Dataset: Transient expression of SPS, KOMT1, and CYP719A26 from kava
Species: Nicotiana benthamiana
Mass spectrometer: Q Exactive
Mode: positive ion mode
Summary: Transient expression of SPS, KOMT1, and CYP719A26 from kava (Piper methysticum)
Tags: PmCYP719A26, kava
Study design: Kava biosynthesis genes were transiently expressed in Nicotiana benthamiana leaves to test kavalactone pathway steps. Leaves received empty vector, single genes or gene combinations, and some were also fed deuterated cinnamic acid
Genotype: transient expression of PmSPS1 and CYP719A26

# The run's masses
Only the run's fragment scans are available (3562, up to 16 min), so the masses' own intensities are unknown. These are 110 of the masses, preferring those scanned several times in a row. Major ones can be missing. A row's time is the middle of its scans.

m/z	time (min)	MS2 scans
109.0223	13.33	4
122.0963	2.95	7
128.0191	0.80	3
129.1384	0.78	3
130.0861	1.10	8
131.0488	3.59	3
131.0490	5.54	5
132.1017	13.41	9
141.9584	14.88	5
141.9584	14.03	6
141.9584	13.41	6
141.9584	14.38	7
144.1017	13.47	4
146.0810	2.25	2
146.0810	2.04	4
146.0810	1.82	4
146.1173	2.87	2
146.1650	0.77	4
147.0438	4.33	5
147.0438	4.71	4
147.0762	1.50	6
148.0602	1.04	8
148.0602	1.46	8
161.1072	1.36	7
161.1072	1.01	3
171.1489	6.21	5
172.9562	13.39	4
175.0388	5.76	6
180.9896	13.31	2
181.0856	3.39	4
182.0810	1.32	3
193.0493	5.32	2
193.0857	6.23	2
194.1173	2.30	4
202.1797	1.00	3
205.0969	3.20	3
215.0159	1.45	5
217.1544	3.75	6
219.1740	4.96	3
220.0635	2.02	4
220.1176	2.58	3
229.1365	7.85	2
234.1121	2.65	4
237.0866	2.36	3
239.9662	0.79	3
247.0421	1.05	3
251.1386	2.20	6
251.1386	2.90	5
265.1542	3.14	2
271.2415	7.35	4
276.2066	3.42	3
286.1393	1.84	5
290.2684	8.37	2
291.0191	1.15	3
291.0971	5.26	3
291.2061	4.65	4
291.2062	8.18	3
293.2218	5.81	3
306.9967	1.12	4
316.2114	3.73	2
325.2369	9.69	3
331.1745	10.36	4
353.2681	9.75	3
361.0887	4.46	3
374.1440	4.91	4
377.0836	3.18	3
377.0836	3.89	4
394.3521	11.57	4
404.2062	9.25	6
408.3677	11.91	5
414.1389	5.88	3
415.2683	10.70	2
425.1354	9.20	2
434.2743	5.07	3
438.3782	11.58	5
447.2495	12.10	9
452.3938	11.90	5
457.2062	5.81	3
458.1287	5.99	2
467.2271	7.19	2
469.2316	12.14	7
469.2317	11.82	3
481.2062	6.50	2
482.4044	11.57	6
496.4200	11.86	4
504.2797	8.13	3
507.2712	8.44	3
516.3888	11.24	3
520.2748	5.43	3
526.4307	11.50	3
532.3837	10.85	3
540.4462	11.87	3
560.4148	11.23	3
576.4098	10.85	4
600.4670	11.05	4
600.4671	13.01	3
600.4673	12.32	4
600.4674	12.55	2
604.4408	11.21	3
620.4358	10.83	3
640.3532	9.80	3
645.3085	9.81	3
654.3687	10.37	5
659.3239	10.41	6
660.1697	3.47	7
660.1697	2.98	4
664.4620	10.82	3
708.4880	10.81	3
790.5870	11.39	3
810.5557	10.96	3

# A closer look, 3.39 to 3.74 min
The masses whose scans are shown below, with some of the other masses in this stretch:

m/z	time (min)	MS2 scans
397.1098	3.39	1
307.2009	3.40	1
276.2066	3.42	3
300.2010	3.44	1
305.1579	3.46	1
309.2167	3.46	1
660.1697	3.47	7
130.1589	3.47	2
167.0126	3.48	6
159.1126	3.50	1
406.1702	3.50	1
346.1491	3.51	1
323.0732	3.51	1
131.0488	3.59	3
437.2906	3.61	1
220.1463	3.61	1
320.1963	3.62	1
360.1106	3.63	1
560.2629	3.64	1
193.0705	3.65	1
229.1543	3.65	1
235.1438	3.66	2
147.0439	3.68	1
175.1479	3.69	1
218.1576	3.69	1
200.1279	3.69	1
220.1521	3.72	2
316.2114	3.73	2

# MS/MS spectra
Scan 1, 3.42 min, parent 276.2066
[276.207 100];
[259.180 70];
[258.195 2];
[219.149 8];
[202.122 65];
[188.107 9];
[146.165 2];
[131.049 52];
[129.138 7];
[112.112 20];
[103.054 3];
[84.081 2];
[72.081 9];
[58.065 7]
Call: C16H26N3O+; most likely C16H25N3O as [M+H]+. No structure assigned. Likely class: Benzene and substituted derivatives.
Assigned peaks: 58.065 C3H8N+; 72.081 C4H10N+; 112.112 C7H14N+; 129.138 C7H17N2+; 131.049 C9H7O+; 188.107 C12H14NO+; 202.122 C13H16NO+; 219.149 C13H19N2O+; 259.180 C16H23N2O+; 276.207 C16H26N3O+ precursor
Structure candidates for C16H25N3O [M+H]+, most likely first: N-[4-(3-aminopropylamino)butyl]-3-phenylprop-2-enamide, NCCCNCCCCNC(=O)C=Cc1ccccc1 (in silico) (22%); not listed (78%)

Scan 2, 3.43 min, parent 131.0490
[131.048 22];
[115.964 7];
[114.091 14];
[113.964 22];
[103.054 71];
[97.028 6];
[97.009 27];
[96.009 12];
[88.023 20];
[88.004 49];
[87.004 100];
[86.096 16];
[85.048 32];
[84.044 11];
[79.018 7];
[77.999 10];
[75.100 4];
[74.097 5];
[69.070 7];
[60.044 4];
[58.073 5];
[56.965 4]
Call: Losses from the precursor: CO to 103.054. Low-mass fragments fit 103.054 C8H7+, 79.018 C5H3O+, 69.070 C5H9+. No formula scored well. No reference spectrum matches.

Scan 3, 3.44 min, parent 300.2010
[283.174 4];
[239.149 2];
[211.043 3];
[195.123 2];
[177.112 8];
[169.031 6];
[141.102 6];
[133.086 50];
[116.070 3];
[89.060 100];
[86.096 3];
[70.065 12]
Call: Best structure, with high confidence: Hexaethylene glycol, OCCOCCOCCOCCOCCOCCO (C12H26O7, [M+NH4]+).
Assigned peaks: 89.060 C4H9O2+ from *CCOCCO; 133.086 C6H13O3+ from *CCOCCOCCO; 283.174 C12H27O7+
Structure candidates for C12H26O7 [M+NH4]+, most likely first: Hexaethylene glycol, OCCOCCOCCOCCOCCOCCO (91%); not listed (9%)

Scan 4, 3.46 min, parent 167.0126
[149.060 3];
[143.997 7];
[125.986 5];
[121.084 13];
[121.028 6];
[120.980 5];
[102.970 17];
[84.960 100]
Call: Reads as inorganic or metal-containing ion.

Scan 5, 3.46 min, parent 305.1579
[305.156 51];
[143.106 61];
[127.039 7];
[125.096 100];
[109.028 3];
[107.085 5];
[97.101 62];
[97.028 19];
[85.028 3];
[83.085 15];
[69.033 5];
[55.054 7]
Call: Losses from the precursor: C6H10O5 to 143.106, C6H12O6 to 125.096. Low-mass fragments fit 143.106 C8H15O2+, 127.039 C6H7O3+, 125.096 C8H13O+, 107.085 C8H11+, 97.101 C7H13+, 97.028 C5H5O2+, 83.085 C6H11+, 55.054 C4H7+. No formula scored well. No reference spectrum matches. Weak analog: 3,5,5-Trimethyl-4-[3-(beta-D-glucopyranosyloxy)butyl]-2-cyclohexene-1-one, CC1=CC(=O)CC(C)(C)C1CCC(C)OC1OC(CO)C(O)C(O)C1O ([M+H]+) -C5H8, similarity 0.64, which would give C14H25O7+.

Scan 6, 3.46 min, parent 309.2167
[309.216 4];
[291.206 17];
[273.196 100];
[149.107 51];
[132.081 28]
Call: C17H29N2O3+; most likely C17H28N2O3 as [M+H]+. No structure assigned. Likely class: Pyridines and derivatives.
Assigned peaks: 132.081 C9H10N+; 149.107 C9H13N2+; 273.196 C17H25N2O+; 291.206 C17H27N2O2+; 309.216 C17H29N2O3+ precursor

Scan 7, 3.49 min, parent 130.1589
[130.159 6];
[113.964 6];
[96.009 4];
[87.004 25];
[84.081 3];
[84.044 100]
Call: Ion formula C8H20N+; adduct and structure open. Much of the strong signal is not assigned to this ion.

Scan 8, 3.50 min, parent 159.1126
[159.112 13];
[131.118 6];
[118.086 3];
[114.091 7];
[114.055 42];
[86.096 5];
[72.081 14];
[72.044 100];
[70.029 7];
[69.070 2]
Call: Tentatively N,N-dimethylmorpholine-4-carboxamide, CN(C)C(=O)N1CCOCC1 (C7H14N2O2, [M+H]+).
Assigned peaks: 70.029 C3H4NO+; 72.044 C3H6NO+; 72.081 C4H10N+; 86.096 C5H12N+; 114.055 C5H8NO2+; 114.091 C6H12NO+; 131.118 C6H15N2O+; 159.112 C7H15N2O2+ precursor
Structure candidates for C7H14N2O2 [M+H]+, most likely first: N,N-dimethylmorpholine-4-carboxamide, CN(C)C(=O)N1CCOCC1 (61%); not listed (39%)

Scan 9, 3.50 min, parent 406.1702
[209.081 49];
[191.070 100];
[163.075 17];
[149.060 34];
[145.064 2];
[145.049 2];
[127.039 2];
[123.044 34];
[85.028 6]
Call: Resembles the [M+NH4]+ spectrum of Benzenepentanoic acid, beta-(hexopyranosyloxy)- (O=C(O)CC(CCc1ccccc1)OC1OC(CO)C(O)C(O)C1O, m/z 374.1809); the precursor differs by +O2. So [M+NH4]+ of C17H24O10. Most simply two more oxygens, position undetermined. Treat the relationship as a lead only.
Assigned peaks: 85.028 C4H5O2+; 123.044 C7H7O2+; 145.049 C6H9O4+; 149.060 C9H9O2+; 163.075 C10H11O2+; 191.070 C11H11O3+; 209.081 C11H13O4+

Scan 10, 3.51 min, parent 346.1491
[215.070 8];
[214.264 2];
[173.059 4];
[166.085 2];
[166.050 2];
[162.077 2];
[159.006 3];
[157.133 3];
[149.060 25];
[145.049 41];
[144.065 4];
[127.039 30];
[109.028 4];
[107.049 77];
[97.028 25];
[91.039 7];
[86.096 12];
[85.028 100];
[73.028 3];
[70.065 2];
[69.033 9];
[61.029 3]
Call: [M+NH4]+ of C15H20O8; a weak lead is O=C(O)CCc1ccc(OC2OC(CO)C(O)C(O)C2O)cc1 or something close to it.
Assigned peaks: 69.033 C4H5O+; 85.028 C4H5O2+; 91.039 C3H7O3+; 97.028 C5H5O2+; 107.049 C7H7O+; 109.028 C6H5O2+; 127.039 C6H7O3+; 145.049 C6H9O4+; 149.060 C9H9O2+; 173.059 C11H9O2+; 215.070 C13H11O3+

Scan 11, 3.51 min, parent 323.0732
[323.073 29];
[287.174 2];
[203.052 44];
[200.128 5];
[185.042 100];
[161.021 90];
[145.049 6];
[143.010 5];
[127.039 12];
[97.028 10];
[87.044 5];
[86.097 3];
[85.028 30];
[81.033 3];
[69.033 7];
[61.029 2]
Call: [M+Na]+ of C13H16O8; a weak lead is Benzoic acid + 1O, O-Hex, O=C(O)c1ccccc1OC1OC(CO)C(O)C(O)C1O or something close to it.
Assigned peaks: 69.033 C4H5O+; 85.028 C4H5O2+; 87.044 C4H7O2+; 97.028 C5H5O2+; 127.039 C6H7O3+; 143.010 C7H4NaO2+; 145.049 C6H9O4+; 161.021 C7H6NaO3+; 185.042 C6H10NaO5+; 203.052 C6H12NaO6+; 323.073 C13H16NaO8+ precursor
Structure candidates for C13H16O8 [M+Na]+, most likely first: Benzoic acid + 1O, O-Hex, O=C(O)c1ccccc1OC1OC(CO)C(O)C(O)C1O (13%); glucosyl salicylate, O=C(OC1OC(CO)C(O)C(O)C1O)c1ccccc1O (6%); not listed (81%)

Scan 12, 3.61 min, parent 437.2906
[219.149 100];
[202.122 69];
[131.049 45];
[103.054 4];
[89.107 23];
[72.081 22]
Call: Ion formula C26H37N4O2+; adduct and structure open.
Assigned peaks: 72.081 C4H10N+; 89.107 C4H13N2+; 131.049 C9H7O+; 202.122 C13H16NO+; 219.149 C13H19N2O+

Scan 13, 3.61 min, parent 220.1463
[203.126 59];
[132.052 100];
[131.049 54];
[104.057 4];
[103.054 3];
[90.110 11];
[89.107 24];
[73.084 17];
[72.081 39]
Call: Low-mass fragments fit 89.107 C4H13N2+, 72.081 C4H10N+. No formula scored well. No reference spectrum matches.

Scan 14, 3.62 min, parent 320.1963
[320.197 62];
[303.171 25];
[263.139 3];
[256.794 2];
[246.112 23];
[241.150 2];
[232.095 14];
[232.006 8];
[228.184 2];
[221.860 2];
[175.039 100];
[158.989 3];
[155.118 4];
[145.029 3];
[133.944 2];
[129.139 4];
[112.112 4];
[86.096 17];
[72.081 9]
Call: C17H26N3O3+; most likely C17H25N3O3 as [M+H]+. No structure assigned.
Assigned peaks: 72.081 C4H10N+; 86.096 C5H12N+; 112.112 C7H14N+; 155.118 C8H15N2O+; 175.039 C10H7O3+; 246.112 C14H16NO3+; 303.171 C17H23N2O3+; 320.197 C17H26N3O3+ precursor
Structure candidates for C17H25N3O3 [M+H]+, most likely first: NCCCNCCCCNC(=O)C=Cc1ccc2c(c1)OCO2 (in silico) (16%); not listed (84%)

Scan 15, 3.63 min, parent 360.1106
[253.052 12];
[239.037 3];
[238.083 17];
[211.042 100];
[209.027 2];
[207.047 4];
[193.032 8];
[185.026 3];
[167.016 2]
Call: Likely calcium adduct ion: CaC17H22NO5+.

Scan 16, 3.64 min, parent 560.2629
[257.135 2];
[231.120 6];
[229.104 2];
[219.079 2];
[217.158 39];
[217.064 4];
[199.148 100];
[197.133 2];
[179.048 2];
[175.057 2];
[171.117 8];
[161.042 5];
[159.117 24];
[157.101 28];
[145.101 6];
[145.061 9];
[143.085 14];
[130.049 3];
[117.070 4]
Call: Tentative composition C25H42N3O9S+.
Assigned peaks: 143.085 C11H11+; 145.061 C5H9N2O3+; 145.101 C11H13+; 157.101 C12H13+; 159.117 C12H15+; 161.042 C10H9S+; 171.117 C13H15+; 199.148 C15H19+; 217.158 C15H21O+; 231.120 C15H19S+

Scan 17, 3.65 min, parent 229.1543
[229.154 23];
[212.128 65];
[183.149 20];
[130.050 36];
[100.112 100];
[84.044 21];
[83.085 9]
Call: C11H21N2O3+; most likely C11H20N2O3 as [M+H]+. No structure assigned. Likely class: Carboxylic acids and derivatives.
Assigned peaks: 83.085 C6H11+; 84.044 C4H6NO+; 100.112 C6H14N+; 130.050 C5H8NO3+; 183.149 C10H19N2O+; 212.128 C11H18NO3+; 229.154 C11H21N2O3+ precursor
Structure candidates for C11H20N2O3 [M+H]+, most likely first: 2-amino-5-(cyclohexylamino)-5-oxopentanoic acid, NC(CCC(=O)NC1CCCCC1)C(=O)O (49%); not listed (51%)

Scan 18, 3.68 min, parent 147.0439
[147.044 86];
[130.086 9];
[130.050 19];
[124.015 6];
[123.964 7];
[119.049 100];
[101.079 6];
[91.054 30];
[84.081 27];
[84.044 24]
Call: Losses from the precursor: CO to 119.049. Low-mass fragments fit 91.054 C7H7+, 84.081 C5H10N+, 84.044 C4H6NO+. Often a marker: 91.054 (benzyl or tropylium), 84.081 (lysine or pipecolate immonium), 84.044 (glutamate or glutamine fragment); isomers are possible. No formula scored well. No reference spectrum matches.

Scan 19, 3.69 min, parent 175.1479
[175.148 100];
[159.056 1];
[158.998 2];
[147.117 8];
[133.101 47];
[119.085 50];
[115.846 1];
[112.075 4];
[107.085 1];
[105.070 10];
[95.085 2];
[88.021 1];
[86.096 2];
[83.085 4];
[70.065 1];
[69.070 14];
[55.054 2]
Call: Ion formula C13H19+; adduct and structure open.
Assigned peaks: 69.070 C5H9+; 83.085 C6H11+; 105.070 C8H9+; 119.085 C9H11+; 133.101 C10H13+; 147.117 C11H15+; 175.148 C13H19+ precursor
Structure candidates for C13H20O [M+H-H2O]+, most likely first: 2,5,5-trimethyl-1,3,6,7-tetrahydronaphthalen-2-ol, CC1(O)CC=C2C(=CCCC2(C)C)C1 (12%); CC1=CC2=CC(O)CC(C)(C)C2CC1 (in silico) (3%); not listed (85%)

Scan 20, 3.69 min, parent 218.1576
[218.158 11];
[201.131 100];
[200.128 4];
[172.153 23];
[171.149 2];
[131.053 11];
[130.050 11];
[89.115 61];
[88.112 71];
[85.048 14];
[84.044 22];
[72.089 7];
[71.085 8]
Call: Ion formula C10H21N2O3+; adduct and structure open. What was isolated is the M+1 isotope of that ion.

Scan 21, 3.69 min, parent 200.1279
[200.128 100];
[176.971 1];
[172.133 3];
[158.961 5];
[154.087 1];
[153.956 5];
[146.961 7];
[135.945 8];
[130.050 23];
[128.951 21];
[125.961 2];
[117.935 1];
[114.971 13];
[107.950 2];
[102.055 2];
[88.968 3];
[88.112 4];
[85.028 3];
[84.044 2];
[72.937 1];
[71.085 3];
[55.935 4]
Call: Tentative composition C10H18NO3+.

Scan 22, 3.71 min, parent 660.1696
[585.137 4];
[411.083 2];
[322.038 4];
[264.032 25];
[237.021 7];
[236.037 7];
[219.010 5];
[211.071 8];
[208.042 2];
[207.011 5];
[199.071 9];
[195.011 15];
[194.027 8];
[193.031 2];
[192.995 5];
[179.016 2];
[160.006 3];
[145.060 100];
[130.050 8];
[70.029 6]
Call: C26H34N3O15S+; most likely C26H33N3O15S as [M+H]+. No structure assigned.
Assigned peaks: 70.029 C3H4NO+; 130.050 C5H8NO3+; 145.060 C5H9N2O3+; 192.995 C9H5O3S+; 194.027 C9H8NO2S+; 195.011 C9H7O3S+; 199.071 C8H11N2O4+; 207.011 C10H7O3S+; 211.071 C9H11N2O4+; 219.010 C11H7O3S+; 236.037 C11H10NO3S+; 237.021 C11H9O4S+; 264.032 C12H10NO4S+; 322.038 C14H12NO6S+

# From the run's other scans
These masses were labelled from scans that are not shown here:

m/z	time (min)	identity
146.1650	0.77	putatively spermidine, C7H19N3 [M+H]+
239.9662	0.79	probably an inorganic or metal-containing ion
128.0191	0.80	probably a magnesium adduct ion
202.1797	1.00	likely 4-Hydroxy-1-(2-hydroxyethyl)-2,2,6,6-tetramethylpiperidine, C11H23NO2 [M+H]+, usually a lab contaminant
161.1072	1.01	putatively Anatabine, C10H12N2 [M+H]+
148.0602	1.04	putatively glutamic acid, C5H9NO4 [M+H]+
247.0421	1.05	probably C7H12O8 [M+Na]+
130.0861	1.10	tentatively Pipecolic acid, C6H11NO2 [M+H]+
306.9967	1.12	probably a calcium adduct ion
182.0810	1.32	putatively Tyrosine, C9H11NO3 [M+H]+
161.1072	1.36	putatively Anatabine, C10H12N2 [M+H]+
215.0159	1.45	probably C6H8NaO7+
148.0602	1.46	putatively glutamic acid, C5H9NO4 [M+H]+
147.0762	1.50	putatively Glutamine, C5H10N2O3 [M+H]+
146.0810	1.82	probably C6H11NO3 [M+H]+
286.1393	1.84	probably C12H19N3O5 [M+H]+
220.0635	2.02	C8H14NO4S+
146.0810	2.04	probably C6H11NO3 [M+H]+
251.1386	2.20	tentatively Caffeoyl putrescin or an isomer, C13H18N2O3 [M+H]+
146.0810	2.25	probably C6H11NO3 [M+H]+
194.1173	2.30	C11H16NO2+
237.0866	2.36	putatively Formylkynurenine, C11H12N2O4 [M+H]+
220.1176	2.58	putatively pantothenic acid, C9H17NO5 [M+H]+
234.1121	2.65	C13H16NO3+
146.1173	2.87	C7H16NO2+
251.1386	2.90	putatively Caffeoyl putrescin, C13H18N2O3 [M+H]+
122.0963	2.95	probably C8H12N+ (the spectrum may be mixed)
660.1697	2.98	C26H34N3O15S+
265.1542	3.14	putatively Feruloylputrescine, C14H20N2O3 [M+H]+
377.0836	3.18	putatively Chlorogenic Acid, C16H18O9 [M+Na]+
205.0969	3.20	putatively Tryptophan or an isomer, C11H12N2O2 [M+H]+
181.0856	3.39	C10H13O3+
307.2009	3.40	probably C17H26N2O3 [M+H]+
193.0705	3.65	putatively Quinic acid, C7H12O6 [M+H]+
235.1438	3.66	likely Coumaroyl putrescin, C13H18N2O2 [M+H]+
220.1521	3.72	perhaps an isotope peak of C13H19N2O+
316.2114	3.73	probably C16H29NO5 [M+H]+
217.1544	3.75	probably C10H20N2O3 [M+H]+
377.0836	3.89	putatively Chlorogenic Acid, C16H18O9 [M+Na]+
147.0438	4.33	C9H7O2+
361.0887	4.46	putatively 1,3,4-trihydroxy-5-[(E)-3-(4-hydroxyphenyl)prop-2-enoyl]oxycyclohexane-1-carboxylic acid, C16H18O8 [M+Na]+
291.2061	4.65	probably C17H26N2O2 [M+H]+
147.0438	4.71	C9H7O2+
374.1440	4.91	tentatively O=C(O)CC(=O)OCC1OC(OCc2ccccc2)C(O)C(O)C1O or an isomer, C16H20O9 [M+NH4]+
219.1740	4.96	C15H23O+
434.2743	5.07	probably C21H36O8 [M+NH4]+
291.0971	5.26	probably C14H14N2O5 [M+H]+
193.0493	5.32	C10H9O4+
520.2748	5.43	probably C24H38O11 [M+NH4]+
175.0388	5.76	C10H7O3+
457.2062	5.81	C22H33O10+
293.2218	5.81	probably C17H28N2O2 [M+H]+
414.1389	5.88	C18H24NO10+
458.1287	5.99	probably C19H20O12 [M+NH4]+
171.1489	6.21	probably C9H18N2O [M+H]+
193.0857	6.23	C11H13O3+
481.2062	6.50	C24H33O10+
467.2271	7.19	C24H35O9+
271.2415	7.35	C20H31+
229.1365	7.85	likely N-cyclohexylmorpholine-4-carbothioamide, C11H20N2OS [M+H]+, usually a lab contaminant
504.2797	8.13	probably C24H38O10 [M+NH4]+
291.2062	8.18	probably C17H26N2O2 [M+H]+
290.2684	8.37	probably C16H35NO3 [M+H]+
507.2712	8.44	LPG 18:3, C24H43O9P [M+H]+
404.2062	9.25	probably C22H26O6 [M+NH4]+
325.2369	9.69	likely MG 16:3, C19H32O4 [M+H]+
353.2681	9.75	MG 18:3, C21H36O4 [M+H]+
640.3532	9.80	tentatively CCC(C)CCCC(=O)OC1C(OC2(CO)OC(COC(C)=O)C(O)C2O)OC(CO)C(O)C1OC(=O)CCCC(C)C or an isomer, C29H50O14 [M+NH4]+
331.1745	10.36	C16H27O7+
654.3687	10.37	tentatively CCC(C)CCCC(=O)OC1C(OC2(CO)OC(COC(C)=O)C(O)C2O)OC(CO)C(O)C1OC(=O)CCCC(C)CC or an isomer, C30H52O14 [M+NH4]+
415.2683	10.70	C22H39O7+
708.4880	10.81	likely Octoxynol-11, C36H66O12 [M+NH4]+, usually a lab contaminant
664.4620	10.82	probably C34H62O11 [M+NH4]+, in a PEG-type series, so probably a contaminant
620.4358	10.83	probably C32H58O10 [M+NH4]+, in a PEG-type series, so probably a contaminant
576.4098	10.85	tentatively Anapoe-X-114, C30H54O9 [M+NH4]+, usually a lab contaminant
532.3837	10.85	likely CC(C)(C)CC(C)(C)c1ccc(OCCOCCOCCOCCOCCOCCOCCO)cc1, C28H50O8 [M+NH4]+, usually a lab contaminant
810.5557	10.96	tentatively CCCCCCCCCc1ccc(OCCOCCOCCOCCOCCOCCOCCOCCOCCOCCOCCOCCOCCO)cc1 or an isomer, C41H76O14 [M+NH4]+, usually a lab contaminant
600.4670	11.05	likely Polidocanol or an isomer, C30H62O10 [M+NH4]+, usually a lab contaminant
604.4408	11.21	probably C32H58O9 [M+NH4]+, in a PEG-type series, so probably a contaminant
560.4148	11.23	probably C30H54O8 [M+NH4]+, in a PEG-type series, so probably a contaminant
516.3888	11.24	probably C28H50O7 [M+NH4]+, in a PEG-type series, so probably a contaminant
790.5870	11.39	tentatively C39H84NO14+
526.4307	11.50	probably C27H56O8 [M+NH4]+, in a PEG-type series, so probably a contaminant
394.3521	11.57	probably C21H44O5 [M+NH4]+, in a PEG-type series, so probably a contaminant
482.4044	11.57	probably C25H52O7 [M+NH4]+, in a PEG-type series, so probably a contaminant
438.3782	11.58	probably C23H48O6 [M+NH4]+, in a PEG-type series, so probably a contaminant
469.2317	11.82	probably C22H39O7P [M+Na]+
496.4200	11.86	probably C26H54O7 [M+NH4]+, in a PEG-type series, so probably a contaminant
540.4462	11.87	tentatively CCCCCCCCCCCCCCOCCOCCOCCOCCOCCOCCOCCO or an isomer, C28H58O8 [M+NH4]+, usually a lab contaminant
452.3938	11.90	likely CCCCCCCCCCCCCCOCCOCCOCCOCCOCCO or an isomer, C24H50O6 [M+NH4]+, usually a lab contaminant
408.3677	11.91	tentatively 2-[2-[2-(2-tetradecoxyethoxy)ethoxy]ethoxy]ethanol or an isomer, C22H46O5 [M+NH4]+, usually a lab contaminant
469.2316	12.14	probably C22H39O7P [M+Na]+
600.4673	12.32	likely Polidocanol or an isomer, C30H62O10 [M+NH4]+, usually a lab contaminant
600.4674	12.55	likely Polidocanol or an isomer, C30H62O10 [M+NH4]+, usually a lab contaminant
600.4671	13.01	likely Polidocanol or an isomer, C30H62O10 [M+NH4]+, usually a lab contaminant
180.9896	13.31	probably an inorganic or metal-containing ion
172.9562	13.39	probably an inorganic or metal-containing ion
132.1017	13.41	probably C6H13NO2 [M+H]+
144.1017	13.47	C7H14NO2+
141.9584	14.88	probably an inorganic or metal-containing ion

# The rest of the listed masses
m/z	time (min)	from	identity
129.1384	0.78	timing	probably [M+H-NH3]+ of the molecule that gives 146.1650 (putatively spermidine)
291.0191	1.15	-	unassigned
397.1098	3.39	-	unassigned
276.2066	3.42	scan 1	probably C16H25N3O [M+H]+
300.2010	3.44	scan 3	Hexaethylene glycol, C12H26O7 [M+NH4]+, usually a lab contaminant
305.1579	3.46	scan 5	unassigned
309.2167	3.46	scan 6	probably C17H28N2O3 [M+H]+
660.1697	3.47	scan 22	probably C26H33N3O15S [M+H]+
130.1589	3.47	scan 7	probably C8H20N+ (the spectrum may be mixed)
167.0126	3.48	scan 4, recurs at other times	probably an inorganic or metal-containing ion (perhaps background, or a peak's tail)
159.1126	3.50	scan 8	tentatively N,N-dimethylmorpholine-4-carboxamide, C7H14N2O2 [M+H]+
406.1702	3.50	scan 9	probably C17H24O10 [M+NH4]+
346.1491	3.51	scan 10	tentatively O=C(O)CCc1ccc(OC2OC(CO)C(O)C(O)C2O)cc1 or an isomer, C15H20O8 [M+NH4]+
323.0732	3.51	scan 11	tentatively Benzoic acid + 1O, O-Hex or an isomer, C13H16O8 [M+Na]+
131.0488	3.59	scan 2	unassigned
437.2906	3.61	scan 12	C26H37N4O2+
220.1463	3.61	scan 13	unassigned
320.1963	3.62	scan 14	probably C17H25N3O3 [M+H]+
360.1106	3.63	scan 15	probably a calcium adduct ion
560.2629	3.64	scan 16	tentatively C25H42N3O9S+
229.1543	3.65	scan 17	probably C11H20N2O3 [M+H]+
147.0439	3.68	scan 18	unassigned
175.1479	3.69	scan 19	C13H19+
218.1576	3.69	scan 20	perhaps an isotope peak of C10H21N2O3+
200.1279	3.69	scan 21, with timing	probably [M+H-NH3]+ of the molecule that gives 217.1544 (C10H20N2O3)
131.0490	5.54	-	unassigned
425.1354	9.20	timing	probably [M+K]+ of the molecule that gives 404.2062 (C22H26O6)
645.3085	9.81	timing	probably [M+Na]+ of the molecule that gives 640.3532 (C29H50O14)
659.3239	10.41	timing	probably [M+Na]+ of the molecule that gives 654.3687 (C30H52O14)
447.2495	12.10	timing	probably [M+H]+ of the molecule that gives 469.2316 (C22H39O7P)
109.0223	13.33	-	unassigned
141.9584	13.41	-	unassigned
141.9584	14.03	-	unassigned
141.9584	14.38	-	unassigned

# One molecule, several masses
- At 0.77 min, 2 masses probably come from one molecule, putatively spermidine (C7H19N3): 146.1650 [M+H]+ and 129.1384 [M+H-NH3]+.
- At 3.75 min, 2 masses probably come from one molecule, C10H20N2O3: 217.1544 [M+H]+ and 200.1279 [M+H-NH3]+.
- At 9.25 min, 2 masses probably come from one molecule, C22H26O6: 404.2062 [M+NH4]+ and 425.1354 [M+K]+.
- At 9.80 min, 2 masses probably come from one molecule, tentatively CCC(C)CCCC(=O)OC1C(OC2(CO)OC(COC(C)=O)C(O)C2O)OC(CO)C(O)C1OC(=O)CCCC(C)C or an isomer (C29H50O14): 640.3532 [M+NH4]+ and 645.3085 [M+Na]+.
- At 10.37 min, 2 masses probably come from one molecule, tentatively CCC(C)CCCC(=O)OC1C(OC2(CO)OC(COC(C)=O)C(O)C2O)OC(CO)C(O)C1OC(=O)CCCC(C)CC or an isomer (C30H52O14): 654.3687 [M+NH4]+ and 659.3239 [M+Na]+.
- At 12.14 min, 2 masses probably come from one molecule, C22H39O7P: 469.2316 [M+Na]+ and 447.2495 [M+H]+.